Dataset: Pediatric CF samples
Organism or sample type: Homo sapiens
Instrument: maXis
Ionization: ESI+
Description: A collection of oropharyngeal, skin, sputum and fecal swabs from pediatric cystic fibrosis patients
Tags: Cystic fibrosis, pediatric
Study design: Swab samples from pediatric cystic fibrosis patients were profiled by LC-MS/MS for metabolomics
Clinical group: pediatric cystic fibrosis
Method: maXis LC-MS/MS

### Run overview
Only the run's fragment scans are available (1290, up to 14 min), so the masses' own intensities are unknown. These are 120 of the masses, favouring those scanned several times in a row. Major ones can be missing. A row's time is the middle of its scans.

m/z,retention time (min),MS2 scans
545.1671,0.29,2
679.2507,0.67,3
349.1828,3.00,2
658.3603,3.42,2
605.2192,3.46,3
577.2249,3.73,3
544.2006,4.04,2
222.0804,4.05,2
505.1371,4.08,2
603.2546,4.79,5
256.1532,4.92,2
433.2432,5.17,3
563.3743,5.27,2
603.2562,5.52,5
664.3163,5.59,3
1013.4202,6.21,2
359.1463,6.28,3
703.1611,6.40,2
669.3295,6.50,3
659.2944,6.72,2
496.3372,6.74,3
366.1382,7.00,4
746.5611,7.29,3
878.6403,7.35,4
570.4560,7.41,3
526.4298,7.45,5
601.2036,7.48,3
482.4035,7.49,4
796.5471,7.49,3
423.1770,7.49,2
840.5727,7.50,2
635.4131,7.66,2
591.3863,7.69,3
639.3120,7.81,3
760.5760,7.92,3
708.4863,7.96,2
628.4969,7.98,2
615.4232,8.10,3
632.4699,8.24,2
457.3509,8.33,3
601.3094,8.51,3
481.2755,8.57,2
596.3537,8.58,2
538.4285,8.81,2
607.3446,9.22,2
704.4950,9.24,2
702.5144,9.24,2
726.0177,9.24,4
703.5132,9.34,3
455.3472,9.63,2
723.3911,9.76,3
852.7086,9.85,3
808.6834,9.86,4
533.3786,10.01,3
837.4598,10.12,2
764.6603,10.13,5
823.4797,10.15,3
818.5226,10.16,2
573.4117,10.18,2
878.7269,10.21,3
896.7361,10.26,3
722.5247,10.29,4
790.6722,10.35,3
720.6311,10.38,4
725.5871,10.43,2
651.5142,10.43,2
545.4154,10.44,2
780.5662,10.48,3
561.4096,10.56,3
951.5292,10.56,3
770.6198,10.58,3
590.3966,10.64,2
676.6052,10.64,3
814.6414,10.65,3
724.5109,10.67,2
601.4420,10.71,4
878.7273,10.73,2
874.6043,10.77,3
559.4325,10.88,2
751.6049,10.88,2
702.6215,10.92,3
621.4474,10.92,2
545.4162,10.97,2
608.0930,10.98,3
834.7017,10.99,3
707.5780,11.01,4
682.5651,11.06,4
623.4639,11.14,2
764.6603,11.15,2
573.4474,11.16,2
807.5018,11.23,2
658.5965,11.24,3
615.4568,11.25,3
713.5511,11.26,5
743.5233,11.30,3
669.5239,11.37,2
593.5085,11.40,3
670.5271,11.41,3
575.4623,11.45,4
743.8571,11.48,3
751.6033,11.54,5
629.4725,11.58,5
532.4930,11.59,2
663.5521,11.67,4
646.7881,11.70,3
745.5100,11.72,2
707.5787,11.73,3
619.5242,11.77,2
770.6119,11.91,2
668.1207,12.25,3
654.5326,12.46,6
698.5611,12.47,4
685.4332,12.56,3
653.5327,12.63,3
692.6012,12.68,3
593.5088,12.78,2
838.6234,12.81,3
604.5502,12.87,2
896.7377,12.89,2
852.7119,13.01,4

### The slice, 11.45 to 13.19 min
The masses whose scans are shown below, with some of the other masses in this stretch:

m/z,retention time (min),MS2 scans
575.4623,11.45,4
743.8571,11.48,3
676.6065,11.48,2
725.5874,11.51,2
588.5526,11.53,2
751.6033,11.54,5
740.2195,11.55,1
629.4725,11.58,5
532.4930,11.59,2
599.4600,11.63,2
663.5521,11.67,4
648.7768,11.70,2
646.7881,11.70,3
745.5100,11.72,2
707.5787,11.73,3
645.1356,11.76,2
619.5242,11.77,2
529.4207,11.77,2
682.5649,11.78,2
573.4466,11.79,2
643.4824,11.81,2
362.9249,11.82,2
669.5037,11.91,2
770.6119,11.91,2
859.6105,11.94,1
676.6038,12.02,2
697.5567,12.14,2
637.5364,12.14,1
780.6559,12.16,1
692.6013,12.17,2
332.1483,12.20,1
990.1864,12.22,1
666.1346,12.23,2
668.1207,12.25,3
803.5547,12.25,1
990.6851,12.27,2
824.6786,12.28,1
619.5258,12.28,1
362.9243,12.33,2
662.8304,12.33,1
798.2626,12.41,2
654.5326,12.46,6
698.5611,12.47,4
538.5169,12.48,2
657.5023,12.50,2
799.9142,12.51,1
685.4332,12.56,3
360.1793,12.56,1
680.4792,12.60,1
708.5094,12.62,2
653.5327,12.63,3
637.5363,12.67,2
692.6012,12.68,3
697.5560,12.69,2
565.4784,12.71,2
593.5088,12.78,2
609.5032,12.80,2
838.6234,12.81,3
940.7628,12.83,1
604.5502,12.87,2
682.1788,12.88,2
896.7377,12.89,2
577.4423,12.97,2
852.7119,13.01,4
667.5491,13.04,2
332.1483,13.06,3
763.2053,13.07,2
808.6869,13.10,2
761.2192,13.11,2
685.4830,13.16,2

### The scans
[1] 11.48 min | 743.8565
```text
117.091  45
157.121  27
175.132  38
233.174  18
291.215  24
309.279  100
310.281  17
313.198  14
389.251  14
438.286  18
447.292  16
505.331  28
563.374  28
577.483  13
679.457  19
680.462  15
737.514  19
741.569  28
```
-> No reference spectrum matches. No formula scored well. Low-mass fragments fit 117.091 C6H13O2+.

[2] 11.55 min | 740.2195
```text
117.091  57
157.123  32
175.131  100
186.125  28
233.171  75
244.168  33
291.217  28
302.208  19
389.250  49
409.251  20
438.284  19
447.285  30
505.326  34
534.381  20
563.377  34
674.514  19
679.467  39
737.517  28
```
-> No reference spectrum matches. No formula scored well. Low-mass fragments fit 117.091 C6H13O2+.

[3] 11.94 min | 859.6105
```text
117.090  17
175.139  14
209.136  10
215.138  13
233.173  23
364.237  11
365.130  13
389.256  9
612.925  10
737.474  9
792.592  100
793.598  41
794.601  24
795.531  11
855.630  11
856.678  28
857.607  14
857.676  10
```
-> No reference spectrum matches. No formula scored well.

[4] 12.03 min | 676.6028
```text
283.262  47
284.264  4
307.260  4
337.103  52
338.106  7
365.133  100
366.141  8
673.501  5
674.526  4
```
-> Tentative composition C39H82NO7+.

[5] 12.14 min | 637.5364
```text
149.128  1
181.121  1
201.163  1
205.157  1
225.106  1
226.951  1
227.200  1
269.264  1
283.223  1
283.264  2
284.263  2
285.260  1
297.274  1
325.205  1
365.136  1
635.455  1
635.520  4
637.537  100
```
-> Tentative composition C39H73O6+. This scan alone may not settle the call.

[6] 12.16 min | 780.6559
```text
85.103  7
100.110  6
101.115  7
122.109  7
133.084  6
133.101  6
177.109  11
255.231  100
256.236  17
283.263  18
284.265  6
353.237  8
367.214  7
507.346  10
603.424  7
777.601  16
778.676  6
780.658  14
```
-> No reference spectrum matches. No formula scored well. Low-mass fragments fit 133.101 C10H13+.

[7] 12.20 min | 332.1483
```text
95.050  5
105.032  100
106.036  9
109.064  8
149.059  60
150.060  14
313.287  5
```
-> The ion is C18H22NO5+. This scan alone may not settle the call.

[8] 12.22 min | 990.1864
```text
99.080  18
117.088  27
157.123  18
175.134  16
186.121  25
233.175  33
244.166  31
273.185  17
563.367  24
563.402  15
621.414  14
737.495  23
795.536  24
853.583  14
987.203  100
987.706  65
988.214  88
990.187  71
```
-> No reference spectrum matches. No formula scored well. Low-mass fragments fit 157.123 C9H17O2+.

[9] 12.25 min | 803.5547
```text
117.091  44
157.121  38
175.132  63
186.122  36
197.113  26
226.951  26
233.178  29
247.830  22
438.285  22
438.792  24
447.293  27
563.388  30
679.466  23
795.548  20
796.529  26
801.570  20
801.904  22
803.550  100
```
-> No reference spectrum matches. No formula scored well. Low-mass fragments fit 117.091 C6H13O2+.

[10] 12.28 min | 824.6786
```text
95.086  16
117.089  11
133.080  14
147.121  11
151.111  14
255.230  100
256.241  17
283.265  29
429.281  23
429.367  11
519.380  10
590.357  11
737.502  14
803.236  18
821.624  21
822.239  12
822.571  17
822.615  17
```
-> Tentative composition C52H90NO6+. This scan alone may not settle the call.

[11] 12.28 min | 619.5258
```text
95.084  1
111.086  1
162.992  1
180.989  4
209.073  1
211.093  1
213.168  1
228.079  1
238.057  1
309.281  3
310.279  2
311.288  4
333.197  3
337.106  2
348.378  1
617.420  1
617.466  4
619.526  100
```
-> Tentative composition C39H71O5+. This scan alone may not settle the call.

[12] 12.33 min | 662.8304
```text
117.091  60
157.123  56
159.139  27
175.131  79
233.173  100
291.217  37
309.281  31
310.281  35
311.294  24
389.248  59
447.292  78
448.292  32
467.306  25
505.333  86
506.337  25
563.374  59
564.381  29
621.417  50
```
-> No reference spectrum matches. No formula scored well. Low-mass fragments fit 157.123 C9H17O2+, 117.091 C6H13O2+.

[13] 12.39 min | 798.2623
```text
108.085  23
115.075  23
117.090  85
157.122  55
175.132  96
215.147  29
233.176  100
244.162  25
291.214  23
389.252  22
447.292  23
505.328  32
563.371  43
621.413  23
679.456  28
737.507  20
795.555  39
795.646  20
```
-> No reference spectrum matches. No formula scored well. Low-mass fragments fit 157.122 C9H17O2+.

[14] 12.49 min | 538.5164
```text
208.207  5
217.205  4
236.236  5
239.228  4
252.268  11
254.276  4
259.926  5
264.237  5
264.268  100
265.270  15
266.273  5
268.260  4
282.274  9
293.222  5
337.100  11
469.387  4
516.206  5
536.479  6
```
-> Likely the lipid Cer 34:1;O2 (C34H67NO3, [M+H]+). This scan alone may not settle the call.
Fragment ions: 236.236: C16H30N+; 252.268: C17H34N+; 264.268: C18H34N+

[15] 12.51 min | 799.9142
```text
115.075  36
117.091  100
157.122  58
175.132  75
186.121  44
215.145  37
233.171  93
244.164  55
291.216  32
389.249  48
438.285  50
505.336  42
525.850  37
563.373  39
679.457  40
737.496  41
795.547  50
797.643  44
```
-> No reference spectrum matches. No formula scored well. Low-mass fragments fit 157.122 C9H17O2+, 117.091 C6H13O2+.

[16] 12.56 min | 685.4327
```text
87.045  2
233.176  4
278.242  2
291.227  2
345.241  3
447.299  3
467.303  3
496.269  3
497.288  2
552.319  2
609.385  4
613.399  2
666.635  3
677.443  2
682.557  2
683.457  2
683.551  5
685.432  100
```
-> The ion is C42H63NaO4P+. This ion alone may not settle the call.

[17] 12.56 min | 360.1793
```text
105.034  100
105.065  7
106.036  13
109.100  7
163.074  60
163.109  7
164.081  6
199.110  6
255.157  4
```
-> Tentative composition C20H26NO5+. This spectrum alone may not be enough to confirm it.
Fragment ions: 105.034: C7H5O+; 109.100: C8H13+; 163.074: C10H11O2+; 199.110: C14H15O+
Possible structures for C20H22O5 [M+NH4]+ (probability): Di(propylene glycol) dibenzoate, CC(COCC(C)OC(=O)c1ccccc1)OC(=O)c1ccccc1 0.38; 3-(3-benzoyloxypropoxy)propyl benzoate, O=C(OCCCOCCCOC(=O)c1ccccc1)c1ccccc1 0.07; 2-(2-benzoyloxypropoxy)propyl benzoate, CC(COC(=O)c1ccccc1)OCC(C)OC(=O)c1ccccc1 0.07; none of these 0.48

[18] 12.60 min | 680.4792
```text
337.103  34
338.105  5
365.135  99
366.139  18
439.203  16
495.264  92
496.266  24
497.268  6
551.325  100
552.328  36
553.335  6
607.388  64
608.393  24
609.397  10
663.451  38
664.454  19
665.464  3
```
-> Likely Tris(2,4-di-tert-butylphenyl)phosphate, CC(C)(C)c1ccc(OP(=O)(Oc2ccc(C(C)(C)C)cc2C(C)(C)C)Oc2ccc(C(C)(C)C)cc2C(C)(C)C)c(C(C)(C)C)c1 (C42H63O4P, [M+NH4]+). This scan alone may not settle the call.
Fragment ions: 439.203: C26H32O4P+; 495.264: C30H40O4P+; 551.325: C34H48O4P+; 607.388: C38H56O4P+; 663.451: C42H64O4P+
Possible structures for C42H63O4P [M+NH4]+ (probability): Tris(2,4-di-tert-butylphenyl)phosphate, CC(C)(C)c1ccc(OP(=O)(Oc2ccc(C(C)(C)C)cc2C(C)(C)C)Oc2ccc(C(C)(C)C)cc2C(C)(C)C)c(C(C)(C)C)c1 0.75; none of these 0.25

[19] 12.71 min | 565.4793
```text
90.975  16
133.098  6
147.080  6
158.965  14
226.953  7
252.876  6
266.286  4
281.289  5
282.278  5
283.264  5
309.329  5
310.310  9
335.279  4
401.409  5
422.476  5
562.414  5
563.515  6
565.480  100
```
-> Tentative composition C33H66NaO5+. This ion alone may not settle the call.

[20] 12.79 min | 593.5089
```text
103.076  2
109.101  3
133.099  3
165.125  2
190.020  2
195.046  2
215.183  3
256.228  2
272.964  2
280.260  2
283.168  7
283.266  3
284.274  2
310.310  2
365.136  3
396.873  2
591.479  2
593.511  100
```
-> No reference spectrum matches. No formula scored well. Low-mass fragments fit 109.101 C8H13+, 103.076 C5H11O2+.

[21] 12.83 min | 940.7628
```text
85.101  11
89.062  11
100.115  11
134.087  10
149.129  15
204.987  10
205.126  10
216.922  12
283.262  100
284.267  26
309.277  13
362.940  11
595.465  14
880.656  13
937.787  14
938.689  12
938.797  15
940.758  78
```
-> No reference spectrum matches. No formula scored well. Low-mass fragments fit 85.101 C6H13+.

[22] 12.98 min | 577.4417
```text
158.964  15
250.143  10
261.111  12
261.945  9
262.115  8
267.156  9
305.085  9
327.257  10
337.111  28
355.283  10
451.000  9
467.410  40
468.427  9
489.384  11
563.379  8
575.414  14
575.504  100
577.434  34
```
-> Tentative composition C33H62NaO6+. This ion alone may not settle the call. Some main peaks are unassigned, so the spectrum may be mixed.

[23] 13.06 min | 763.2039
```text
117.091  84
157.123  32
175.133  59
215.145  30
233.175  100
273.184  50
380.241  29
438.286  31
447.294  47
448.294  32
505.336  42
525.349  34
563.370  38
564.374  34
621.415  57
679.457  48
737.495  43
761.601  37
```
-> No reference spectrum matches. No formula scored well. Low-mass fragments fit 117.091 C6H13O2+.

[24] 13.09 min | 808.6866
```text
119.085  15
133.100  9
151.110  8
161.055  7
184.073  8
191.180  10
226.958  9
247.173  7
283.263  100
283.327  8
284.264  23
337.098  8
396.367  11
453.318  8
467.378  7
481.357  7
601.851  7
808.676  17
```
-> [M+NH4]+ of C45H90O10; a weak lead is CCCCCCCCCCCCCCCC(=O)OCCOCCOCCOCCOCCOCCOCCOCCOCCCCCCCCCCCCC or something close to it. This scan alone may not settle the call.
Fragment ions: 119.085: C9H11+; 151.110: C10H15O+; 283.263: C18H35O2+; 808.676: precursor

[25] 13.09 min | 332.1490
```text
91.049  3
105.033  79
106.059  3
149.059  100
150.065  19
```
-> [M+NH4]+ of C18H18O5; probably Diethylene glycol dibenzoate, O=C(OCCOCCOC(=O)c1ccccc1)c1ccccc1 or a near isomer.
Fragment ions: 105.033: C7H5O+; 149.059: C9H9O2+
Possible structures for C18H18O5 [M+NH4]+ (probability): Diethylene glycol dibenzoate, O=C(OCCOCCOC(=O)c1ccccc1)c1ccccc1 0.48; none of these 0.52

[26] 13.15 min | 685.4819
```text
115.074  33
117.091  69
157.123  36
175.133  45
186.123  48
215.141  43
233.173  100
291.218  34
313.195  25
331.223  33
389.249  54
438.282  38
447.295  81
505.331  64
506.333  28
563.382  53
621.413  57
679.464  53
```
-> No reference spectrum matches. No formula scored well. Low-mass fragments fit 117.091 C6H13O2+.

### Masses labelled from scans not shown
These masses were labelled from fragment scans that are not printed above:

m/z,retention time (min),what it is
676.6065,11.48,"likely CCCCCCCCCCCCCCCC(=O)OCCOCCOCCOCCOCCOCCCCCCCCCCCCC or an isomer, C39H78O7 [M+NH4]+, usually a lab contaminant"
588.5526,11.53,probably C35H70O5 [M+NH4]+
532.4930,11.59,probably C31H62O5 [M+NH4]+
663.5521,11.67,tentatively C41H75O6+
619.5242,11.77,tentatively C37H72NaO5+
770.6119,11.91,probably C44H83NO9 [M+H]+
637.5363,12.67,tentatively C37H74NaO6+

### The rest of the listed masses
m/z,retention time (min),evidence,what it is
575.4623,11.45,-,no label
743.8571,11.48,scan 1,no label
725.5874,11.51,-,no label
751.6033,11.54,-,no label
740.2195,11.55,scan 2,no label
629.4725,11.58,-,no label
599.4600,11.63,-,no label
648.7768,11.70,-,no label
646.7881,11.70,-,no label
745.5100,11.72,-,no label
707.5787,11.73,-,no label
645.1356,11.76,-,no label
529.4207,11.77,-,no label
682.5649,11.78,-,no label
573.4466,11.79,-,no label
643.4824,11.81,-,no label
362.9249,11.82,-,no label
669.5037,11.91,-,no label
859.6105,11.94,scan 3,no label
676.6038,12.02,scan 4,tentatively C39H82NO7+
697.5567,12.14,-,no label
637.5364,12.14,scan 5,tentatively C39H73O6+
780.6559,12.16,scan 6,no label
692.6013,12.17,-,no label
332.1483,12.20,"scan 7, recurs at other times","probably C18H22NO5+ (perhaps background, or a peak's tail)"
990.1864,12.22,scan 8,no label
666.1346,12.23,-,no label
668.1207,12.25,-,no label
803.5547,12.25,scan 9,no label
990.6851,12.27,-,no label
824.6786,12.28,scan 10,tentatively C52H90NO6+
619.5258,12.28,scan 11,tentatively C39H71O5+
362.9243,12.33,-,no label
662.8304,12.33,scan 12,no label
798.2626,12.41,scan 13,no label
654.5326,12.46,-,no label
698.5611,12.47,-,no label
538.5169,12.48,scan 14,"likely Cer 34:1;O2, C34H67NO3 [M+H]+"
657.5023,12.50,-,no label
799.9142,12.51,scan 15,no label
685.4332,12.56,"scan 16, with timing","probably [M+Na]+ of the molecule that gives 680.4792 (likely Tris(2,4-di-tert-butylphenyl)phosphate), usually a lab contaminant"
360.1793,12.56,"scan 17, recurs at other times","tentatively C20H26NO5+ (perhaps background, or a peak's tail)"
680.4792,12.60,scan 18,"likely Tris(2,4-di-tert-butylphenyl)phosphate, C42H63O4P [M+NH4]+, usually a lab contaminant"
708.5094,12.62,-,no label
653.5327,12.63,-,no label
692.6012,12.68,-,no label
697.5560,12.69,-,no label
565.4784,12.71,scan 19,tentatively C33H66NaO5+
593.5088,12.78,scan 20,no label
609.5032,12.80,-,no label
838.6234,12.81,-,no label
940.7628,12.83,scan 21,no label
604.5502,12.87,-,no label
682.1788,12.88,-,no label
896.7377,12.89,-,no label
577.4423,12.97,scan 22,tentatively C33H62NaO6+ (the spectrum may be mixed)
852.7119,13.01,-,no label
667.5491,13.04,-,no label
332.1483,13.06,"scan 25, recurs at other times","likely Diethylene glycol dibenzoate or an isomer, C18H18O5 [M+NH4]+, usually a lab contaminant (perhaps background, or a peak's tail)"
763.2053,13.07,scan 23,no label
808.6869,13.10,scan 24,"tentatively CCCCCCCCCCCCCCCC(=O)OCCOCCOCCOCCOCCOCCOCCOCCOCCCCCCCCCCCCC or an isomer, C45H90O10 [M+NH4]+, usually a lab contaminant"
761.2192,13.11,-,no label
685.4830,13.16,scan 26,no label

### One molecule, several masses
- At 12.60 min, 2 masses probably come from one molecule, likely Tris(2,4-di-tert-butylphenyl)phosphate (C42H63O4P), usually a lab contaminant: 680.4792 [M+NH4]+ and 685.4332 [M+Na]+.